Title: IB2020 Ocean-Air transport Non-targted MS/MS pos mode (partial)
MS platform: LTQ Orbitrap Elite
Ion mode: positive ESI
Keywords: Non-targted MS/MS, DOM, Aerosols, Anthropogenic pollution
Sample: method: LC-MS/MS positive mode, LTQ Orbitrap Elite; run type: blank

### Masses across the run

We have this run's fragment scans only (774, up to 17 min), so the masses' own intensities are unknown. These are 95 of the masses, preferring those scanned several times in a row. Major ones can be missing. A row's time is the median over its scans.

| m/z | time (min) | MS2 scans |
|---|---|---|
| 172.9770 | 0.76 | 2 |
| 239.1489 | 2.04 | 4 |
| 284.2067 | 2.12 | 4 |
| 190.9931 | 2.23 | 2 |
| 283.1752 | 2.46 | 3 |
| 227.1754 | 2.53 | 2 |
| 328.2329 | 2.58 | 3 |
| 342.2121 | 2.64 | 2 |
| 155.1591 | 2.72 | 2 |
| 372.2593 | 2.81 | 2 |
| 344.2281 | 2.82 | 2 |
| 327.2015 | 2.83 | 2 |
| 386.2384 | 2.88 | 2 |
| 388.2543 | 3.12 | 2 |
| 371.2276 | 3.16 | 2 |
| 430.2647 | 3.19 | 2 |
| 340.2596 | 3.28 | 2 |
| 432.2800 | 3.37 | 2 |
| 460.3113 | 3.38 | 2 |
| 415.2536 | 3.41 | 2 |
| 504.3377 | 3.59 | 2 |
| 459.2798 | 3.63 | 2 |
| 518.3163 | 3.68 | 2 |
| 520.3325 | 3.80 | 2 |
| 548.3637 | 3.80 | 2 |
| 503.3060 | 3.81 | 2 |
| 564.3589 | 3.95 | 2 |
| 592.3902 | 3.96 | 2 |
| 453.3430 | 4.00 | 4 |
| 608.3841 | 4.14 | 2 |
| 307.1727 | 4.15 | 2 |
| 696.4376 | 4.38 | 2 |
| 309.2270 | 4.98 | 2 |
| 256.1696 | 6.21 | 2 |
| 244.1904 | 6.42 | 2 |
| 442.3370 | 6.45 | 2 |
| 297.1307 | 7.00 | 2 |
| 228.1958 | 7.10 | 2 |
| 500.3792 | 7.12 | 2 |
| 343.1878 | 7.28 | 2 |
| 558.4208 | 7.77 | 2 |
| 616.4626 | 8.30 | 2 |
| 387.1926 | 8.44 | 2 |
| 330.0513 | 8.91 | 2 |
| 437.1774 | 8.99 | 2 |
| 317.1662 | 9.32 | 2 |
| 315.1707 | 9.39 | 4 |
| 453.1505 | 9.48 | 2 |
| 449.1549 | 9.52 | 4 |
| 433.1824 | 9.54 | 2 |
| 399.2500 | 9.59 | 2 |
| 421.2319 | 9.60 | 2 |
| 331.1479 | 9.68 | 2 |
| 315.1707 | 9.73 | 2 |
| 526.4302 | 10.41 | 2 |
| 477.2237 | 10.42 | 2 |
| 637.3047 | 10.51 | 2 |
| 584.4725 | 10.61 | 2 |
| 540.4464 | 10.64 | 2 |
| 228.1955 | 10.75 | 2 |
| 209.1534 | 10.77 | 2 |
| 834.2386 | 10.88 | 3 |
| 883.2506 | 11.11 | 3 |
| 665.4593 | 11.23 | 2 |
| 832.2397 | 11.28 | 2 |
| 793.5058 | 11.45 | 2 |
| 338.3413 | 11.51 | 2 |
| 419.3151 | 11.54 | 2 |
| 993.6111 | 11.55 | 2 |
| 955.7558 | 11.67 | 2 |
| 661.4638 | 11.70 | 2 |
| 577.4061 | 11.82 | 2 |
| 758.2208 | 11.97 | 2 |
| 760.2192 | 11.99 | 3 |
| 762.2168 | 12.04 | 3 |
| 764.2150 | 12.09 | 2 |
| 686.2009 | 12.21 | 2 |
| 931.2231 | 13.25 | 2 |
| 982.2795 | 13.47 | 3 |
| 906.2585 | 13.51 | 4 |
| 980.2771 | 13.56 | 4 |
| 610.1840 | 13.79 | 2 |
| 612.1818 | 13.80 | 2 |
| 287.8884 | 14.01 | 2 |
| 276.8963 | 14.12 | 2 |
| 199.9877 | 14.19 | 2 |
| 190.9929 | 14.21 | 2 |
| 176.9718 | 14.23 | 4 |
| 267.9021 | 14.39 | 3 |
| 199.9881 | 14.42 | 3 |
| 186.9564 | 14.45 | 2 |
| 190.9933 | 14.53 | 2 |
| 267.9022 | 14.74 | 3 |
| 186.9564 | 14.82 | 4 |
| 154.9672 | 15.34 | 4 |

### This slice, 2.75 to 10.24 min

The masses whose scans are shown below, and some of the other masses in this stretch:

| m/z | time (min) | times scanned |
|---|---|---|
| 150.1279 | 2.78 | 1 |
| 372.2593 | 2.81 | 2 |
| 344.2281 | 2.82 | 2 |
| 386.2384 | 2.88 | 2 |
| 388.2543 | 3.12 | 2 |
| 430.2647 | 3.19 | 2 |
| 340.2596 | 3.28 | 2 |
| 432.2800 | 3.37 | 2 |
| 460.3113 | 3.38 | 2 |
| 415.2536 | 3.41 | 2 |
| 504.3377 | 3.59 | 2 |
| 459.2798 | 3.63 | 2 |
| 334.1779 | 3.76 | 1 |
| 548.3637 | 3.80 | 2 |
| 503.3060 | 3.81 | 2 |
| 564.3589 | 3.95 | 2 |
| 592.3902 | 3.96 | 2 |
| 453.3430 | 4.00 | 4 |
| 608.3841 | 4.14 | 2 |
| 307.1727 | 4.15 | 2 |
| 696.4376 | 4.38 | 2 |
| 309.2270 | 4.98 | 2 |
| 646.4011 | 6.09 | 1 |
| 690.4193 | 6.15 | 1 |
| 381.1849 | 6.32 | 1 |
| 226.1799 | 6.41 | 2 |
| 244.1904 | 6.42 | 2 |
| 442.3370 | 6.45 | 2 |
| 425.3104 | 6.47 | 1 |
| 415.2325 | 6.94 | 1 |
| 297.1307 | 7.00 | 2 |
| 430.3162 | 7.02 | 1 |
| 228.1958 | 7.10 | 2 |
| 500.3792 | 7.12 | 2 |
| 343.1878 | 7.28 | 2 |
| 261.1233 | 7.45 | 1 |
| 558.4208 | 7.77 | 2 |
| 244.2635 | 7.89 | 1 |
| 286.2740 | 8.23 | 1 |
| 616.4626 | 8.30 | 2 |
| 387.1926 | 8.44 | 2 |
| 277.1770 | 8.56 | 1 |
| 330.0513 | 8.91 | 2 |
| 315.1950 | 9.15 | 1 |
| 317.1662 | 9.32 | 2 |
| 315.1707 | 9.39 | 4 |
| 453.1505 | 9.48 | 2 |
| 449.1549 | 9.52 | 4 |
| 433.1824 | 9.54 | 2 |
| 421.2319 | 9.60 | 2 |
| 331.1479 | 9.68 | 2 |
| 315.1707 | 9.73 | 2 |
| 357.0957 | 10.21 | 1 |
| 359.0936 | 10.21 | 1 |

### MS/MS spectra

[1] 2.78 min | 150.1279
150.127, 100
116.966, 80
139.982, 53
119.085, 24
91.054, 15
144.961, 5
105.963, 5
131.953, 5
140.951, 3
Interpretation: Ion formula C10H16N+; adduct and structure open. This scan alone may not settle the call.

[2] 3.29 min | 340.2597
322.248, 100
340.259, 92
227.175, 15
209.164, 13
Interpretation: Likely O=C1CCCCCNC(=O)CCCCCNC(=O)CCCCCN1 (C18H33N3O3, [M+H]+). Class: Lactams.
Candidates for C18H33N3O3 [M+H]+, with the chance of each: O=C1CCCCCNC(=O)CCCCCNC(=O)CCCCCN1, p=75%; not listed, p=25%
Annotated peaks: m/z 209.164 C12H21N2O+; m/z 227.175 C12H23N2O2+; m/z 322.248 C18H32N3O2+ loss of H2O; m/z 340.259 precursor

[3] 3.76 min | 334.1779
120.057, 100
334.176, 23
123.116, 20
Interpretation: Ion C16H29ClNO4+, likely [M+H]+ of C16H28ClNO4; structure open.
Candidates for C16H28ClNO4 [M+H]+, with the chance of each: CC1(C)CC(OC(=O)CCCC(=O)O)CC(C)(C)N1CCCl (in silico), p=14%; not listed, p=86%
Annotated peaks: m/z 120.057 C5H11ClN+; m/z 123.116 C9H15+; m/z 334.176 precursor

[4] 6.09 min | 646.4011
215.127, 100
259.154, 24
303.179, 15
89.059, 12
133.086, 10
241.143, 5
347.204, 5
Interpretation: Ion C29H60NO14+, likely [M+NH4]+ of C29H56O14; structure open.
Candidates for C29H56O14 [M+NH4]+, with the chance of each: O=C(O)CCCCCCCC(=O)OCCOCCOCCOCCOCCOCCOCCOCCOCCOCCO (in silico), p=16%; not listed, p=84%
Annotated peaks: m/z 89.059 C4H9O2+; m/z 133.086 C6H13O3+; m/z 215.127 C11H19O4+; m/z 241.143 C13H21O4+; m/z 259.154 C13H23O5+; m/z 303.179 C15H27O6+

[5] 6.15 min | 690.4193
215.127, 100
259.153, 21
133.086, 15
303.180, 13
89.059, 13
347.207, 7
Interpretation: Ranked ion formulas (unconfirmed): C38H60NO10+ 0.33.

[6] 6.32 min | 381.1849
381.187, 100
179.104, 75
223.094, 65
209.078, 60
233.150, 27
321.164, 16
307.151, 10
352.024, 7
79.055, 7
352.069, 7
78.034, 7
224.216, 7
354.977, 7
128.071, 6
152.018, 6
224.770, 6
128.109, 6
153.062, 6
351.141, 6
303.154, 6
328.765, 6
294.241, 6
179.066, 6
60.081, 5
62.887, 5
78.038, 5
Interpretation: Losses from the precursor: C2H4O2 to 321.164.

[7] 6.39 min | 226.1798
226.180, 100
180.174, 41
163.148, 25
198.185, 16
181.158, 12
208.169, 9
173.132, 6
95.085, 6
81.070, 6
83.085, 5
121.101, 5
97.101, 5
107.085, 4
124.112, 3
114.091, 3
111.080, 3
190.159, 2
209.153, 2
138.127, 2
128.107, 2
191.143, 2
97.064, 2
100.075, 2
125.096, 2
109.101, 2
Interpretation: Ion formula C13H24NO2+; adduct and structure open.
Annotated peaks: m/z 81.070 C6H9+; m/z 83.085 C6H11+; m/z 95.085 C7H11+; m/z 97.064 C6H9O+; m/z 97.101 C7H13+; m/z 100.075 C5H10NO+; m/z 107.085 C8H11+; m/z 109.101 C8H13+; m/z 111.080 C7H11O+; m/z 114.091 C6H12NO+; m/z 121.101 C9H13+; m/z 124.112 C8H14N+; m/z 125.096 C8H13O+; m/z 128.107 C7H14NO+ loss of C6H10O; m/z 138.127 C9H16N+ loss of C4H8O2; m/z 163.148 C12H19+ loss of CH5NO2; m/z 173.132 C13H17+ loss of 2 H2O + NH3; m/z 180.174 C12H22N+ loss of CH2O2; m/z 181.158 C12H21O+ loss of CH3NO; m/z 190.159 C13H20N+ loss of 2 H2O; m/z 191.143 C13H19O+ loss of H2O + NH3; m/z 198.185 C12H24NO+ loss of CO; m/z 208.169 C13H22NO+ loss of H2O; m/z 209.153 C13H21O2+ loss of NH3; m/z 226.180 precursor

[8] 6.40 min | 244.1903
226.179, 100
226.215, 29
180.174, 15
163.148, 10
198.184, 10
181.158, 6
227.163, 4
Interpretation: Ion C13H26NO3+, likely [M+H]+ of C13H25NO3; structure open.
Candidates for C13H25NO3 [M+H]+, with the chance of each: 13-amino-13-oxotridecanoic acid, NC(=O)CCCCCCCCCCCC(=O)O (in silico), p=8%; N-Undecanoylglycine, CCCCCCCCCCC(=O)NCC(=O)O, p=5%; NCCCC(=O)CCCCCCCCC(=O)O (in silico), p=4%; not listed, p=83%
Annotated peaks: m/z 163.148 C12H19+; m/z 180.174 C12H22N+ loss of CH2O2 + H2O; m/z 181.158 C12H21O+ loss of CH5NO2; m/z 198.184 C12H24NO+ loss of CH2O2; m/z 226.179 C13H24NO2+ loss of H2O; m/z 227.163 C13H23O3+ loss of NH3

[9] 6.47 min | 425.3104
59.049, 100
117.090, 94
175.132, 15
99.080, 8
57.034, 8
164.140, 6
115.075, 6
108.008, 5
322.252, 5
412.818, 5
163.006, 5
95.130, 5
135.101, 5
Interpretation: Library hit: PPG (7); C21H44O8; [M+H]+; CC(O)COC(C)COC(C)COC(C)COC(C)COC(C)COC(C)CO. A positional isomer or stereoisomer could give the same spectrum. Compound class: Organooxygen compounds.
Annotated peaks: m/z 57.034 C3H5O+; m/z 59.049 C3H7O+; m/z 99.080 C6H11O+; m/z 115.075 C6H11O2+; m/z 117.090 C6H13O2+; m/z 175.132 C9H19O3+

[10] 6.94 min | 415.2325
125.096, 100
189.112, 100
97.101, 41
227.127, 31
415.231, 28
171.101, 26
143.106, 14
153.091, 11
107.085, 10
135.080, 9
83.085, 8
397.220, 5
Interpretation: Ion formula C21H35O8+; adduct and structure open.
Annotated peaks: m/z 83.085 C6H11+; m/z 97.101 C7H13+; m/z 107.085 C8H11+; m/z 125.096 C8H13O+; m/z 135.080 C9H11O+; m/z 143.106 C8H15O2+; m/z 153.091 C9H13O2+; m/z 171.101 C9H15O3+; m/z 189.112 C9H17O4+; m/z 227.127 C12H19O4+; m/z 397.220 C21H33O7+ loss of H2O; m/z 415.231 precursor

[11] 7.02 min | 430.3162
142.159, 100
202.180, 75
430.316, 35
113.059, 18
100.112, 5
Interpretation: Ranked ion formulas (unconfirmed): C23H44NO6+ 0.72. The first would be C23H43NO6 as [M+H]+. Assuming C23H44NO6+: assigned product ions: 202.180 C11H24NO2+, 142.159 C9H20N+, 113.059 C6H9O2+, 100.112 C6H14N+.

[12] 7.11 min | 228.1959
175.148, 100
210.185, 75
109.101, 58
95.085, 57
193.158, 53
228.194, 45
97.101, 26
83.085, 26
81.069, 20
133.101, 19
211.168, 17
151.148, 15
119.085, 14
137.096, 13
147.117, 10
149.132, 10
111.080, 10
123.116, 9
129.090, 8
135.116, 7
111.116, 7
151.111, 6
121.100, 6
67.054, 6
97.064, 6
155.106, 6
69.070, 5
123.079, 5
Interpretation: Ion formula C13H26NO2+; adduct and structure open. Class: Fatty Acyls.
Annotated peaks: m/z 67.054 C5H7+; m/z 69.070 C5H9+; m/z 81.069 C6H9+; m/z 83.085 C6H11+; m/z 95.085 C7H11+; m/z 97.064 C6H9O+; m/z 97.101 C7H13+; m/z 109.101 C8H13+; m/z 111.080 C7H11O+; m/z 111.116 C8H15+; m/z 119.085 C9H11+; m/z 121.100 C9H13+; m/z 123.079 C8H11O+; m/z 123.116 C9H15+; m/z 129.090 C7H13O2+ loss of C6H13N; m/z 133.101 C10H13+; m/z 135.116 C10H15+; m/z 147.117 C11H15+; m/z 149.132 C11H17+; m/z 151.111 C10H15O+; m/z 151.148 C11H19+ loss of C2H7NO2; m/z 155.106 C9H15O2+ loss of C4H11N; m/z 175.148 C13H19+ loss of 2 H2O + NH3; m/z 193.158 C13H21O+ loss of H2O + NH3; m/z 210.185 C13H24NO+ loss of H2O; m/z 211.168 C13H23O2+ loss of NH3; m/z 228.194 precursor

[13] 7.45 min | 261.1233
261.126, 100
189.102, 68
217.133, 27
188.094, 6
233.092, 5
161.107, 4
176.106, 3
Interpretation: Losses from the precursor: CO2 to 217.133. Ranked ion formulas (unconfirmed): C14H17N2O3+ 0.91. The first would be C14H16N2O3 as [M+H]+. Assuming C14H17N2O3+: fragment formulas: 233.092 C12H13N2O3+, 217.133 C13H17N2O+, 189.102 C11H13N2O+, 176.106 C11H14NO+, 161.107 C10H13N2+.

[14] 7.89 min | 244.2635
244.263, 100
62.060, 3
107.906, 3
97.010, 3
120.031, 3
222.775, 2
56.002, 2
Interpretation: Best ion formula, uncertain: C15H34NO+.

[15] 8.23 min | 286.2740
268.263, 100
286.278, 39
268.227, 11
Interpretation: Ion C17H36NO2+, likely [M+H]+ of C17H35NO2; structure open.
Annotated peaks: m/z 268.263 C17H34NO+ loss of H2O

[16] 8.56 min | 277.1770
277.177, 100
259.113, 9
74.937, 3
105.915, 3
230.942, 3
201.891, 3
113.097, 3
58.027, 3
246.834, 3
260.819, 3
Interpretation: Best ion formula, uncertain: C15H26NaO3+.

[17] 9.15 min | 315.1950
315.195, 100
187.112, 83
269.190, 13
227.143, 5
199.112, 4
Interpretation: Putatively 1,4a-dimethyl-9-oxo-7-propan-2-yl-3,4,10,10a-tetrahydro-2H-phenanthrene-1-carboxylic acid (C20H26O3, [M+H]+): CC(C)c1ccc2c(c1)C(=O)CC1C(C)(C(=O)O)CCCC21C. (Lipids and lipid-like molecules > Prenol lipids).
Annotated peaks: m/z 187.112 C13H15O+; m/z 199.112 C14H15O+; m/z 227.143 C16H19O+ loss of C4H8O2; m/z 269.190 C19H25O+ loss of CH2O2; m/z 315.195 precursor

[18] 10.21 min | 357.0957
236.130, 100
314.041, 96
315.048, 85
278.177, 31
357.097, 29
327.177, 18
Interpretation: Best ion formula, uncertain: C19H22BrN2+.
Annotated peaks: m/z 236.130 C16H16N2+•; m/z 278.177 C19H22N2+•; m/z 314.041 C16H15BrN2+•; m/z 315.048 C16H16BrN2+ loss of C3H6; m/z 357.097 precursor

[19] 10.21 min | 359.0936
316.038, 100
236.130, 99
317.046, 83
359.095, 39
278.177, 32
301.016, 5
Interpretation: Losses from the precursor: C3H6 to 317.046. Ranked ion formulas (unconfirmed): C22H16ClN2O+ 0.44.

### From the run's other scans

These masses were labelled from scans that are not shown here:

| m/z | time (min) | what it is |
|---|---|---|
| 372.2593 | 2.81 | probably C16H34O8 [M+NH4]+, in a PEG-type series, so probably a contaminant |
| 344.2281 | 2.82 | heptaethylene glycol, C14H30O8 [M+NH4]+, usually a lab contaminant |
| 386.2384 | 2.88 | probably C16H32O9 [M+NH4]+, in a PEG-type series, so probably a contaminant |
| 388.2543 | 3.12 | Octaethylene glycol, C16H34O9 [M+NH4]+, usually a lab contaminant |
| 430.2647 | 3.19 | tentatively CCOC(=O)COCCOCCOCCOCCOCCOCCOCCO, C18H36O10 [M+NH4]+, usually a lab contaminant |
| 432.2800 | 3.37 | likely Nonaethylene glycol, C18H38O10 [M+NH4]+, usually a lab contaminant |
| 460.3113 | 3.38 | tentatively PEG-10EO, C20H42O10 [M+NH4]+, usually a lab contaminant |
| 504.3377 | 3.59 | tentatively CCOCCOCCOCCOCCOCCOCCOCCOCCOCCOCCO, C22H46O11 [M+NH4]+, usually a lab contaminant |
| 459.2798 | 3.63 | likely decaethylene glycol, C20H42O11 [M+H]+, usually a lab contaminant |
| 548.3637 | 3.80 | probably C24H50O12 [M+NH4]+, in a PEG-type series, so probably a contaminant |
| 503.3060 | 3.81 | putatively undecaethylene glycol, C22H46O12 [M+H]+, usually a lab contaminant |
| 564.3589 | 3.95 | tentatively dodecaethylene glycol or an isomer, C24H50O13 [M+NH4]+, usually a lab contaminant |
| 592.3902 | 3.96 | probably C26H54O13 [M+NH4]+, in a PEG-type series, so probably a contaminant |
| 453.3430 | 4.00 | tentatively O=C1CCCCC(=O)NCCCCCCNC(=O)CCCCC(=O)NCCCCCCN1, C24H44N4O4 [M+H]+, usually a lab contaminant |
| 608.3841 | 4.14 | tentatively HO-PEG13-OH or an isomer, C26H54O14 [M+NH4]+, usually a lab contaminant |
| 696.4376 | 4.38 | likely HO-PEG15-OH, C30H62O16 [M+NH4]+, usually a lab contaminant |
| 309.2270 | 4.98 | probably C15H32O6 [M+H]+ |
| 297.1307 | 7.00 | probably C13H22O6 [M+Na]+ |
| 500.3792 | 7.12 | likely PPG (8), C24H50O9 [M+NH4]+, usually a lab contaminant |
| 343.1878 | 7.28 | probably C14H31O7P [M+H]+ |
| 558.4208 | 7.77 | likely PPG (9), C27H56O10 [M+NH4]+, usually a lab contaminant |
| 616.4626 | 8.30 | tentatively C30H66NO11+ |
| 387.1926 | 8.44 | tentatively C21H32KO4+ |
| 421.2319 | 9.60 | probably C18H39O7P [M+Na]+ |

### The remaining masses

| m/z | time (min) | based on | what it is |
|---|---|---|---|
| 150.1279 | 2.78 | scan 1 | probably C10H16N+ |
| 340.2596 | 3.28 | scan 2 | likely O=C1CCCCCNC(=O)CCCCCNC(=O)CCCCCN1, C18H33N3O3 [M+H]+, usually a lab contaminant |
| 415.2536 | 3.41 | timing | probably [M+H]+ of the molecule that gives 432.2800 (likely Nonaethylene glycol), usually a lab contaminant |
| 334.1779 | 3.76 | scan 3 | probably C16H28ClNO4 [M+H]+ |
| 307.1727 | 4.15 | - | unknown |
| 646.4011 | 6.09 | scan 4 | probably C29H56O14 [M+NH4]+ |
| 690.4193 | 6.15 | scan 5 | unknown |
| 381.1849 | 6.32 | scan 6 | unknown |
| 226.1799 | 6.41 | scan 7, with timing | probably [M+H-H2O]+ of the molecule that gives 244.1904 (C13H25NO3) |
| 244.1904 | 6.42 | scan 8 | probably C13H25NO3 [M+H]+ |
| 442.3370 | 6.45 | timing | probably [M+NH4]+ of the molecule that gives 425.3104 (putatively PPG (7)), usually a lab contaminant |
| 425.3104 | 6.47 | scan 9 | putatively PPG (7), C21H44O8 [M+H]+, usually a lab contaminant |
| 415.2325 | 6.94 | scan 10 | C21H35O8+ |
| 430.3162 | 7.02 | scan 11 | unknown |
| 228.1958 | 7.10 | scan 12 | C13H26NO2+ |
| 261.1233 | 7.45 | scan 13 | unknown |
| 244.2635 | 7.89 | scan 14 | tentatively C15H34NO+ |
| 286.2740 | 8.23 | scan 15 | probably C17H35NO2 [M+H]+ |
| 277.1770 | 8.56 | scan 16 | tentatively C15H26NaO3+ |
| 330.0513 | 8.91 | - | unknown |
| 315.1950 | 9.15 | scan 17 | putatively 1,4a-dimethyl-9-oxo-7-propan-2-yl-3,4,10,10a-tetrahydro-2H-phenanthrene-1-carboxylic acid, C20H26O3 [M+H]+ |
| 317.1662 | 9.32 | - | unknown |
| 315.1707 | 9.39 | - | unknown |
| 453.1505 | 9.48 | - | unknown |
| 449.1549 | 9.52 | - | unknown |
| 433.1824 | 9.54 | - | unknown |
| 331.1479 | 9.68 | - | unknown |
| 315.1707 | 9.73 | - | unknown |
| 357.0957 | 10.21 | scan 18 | tentatively C19H22BrN2+ |
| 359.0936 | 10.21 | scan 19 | unknown |

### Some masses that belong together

- At 3.37 min, 2 masses probably come from one molecule, likely Nonaethylene glycol (C18H38O10), usually a lab contaminant: 432.2800 [M+NH4]+ and 415.2536 [M+H]+.
- At 6.42 min, 2 masses probably come from one molecule, C13H25NO3: 244.1904 [M+H]+ and 226.1799 [M+H-H2O]+.
- At 6.47 min, 2 masses probably come from one molecule, putatively PPG (7) (C21H44O8), usually a lab contaminant: 425.3104 [M+H]+ and 442.3370 [M+NH4]+.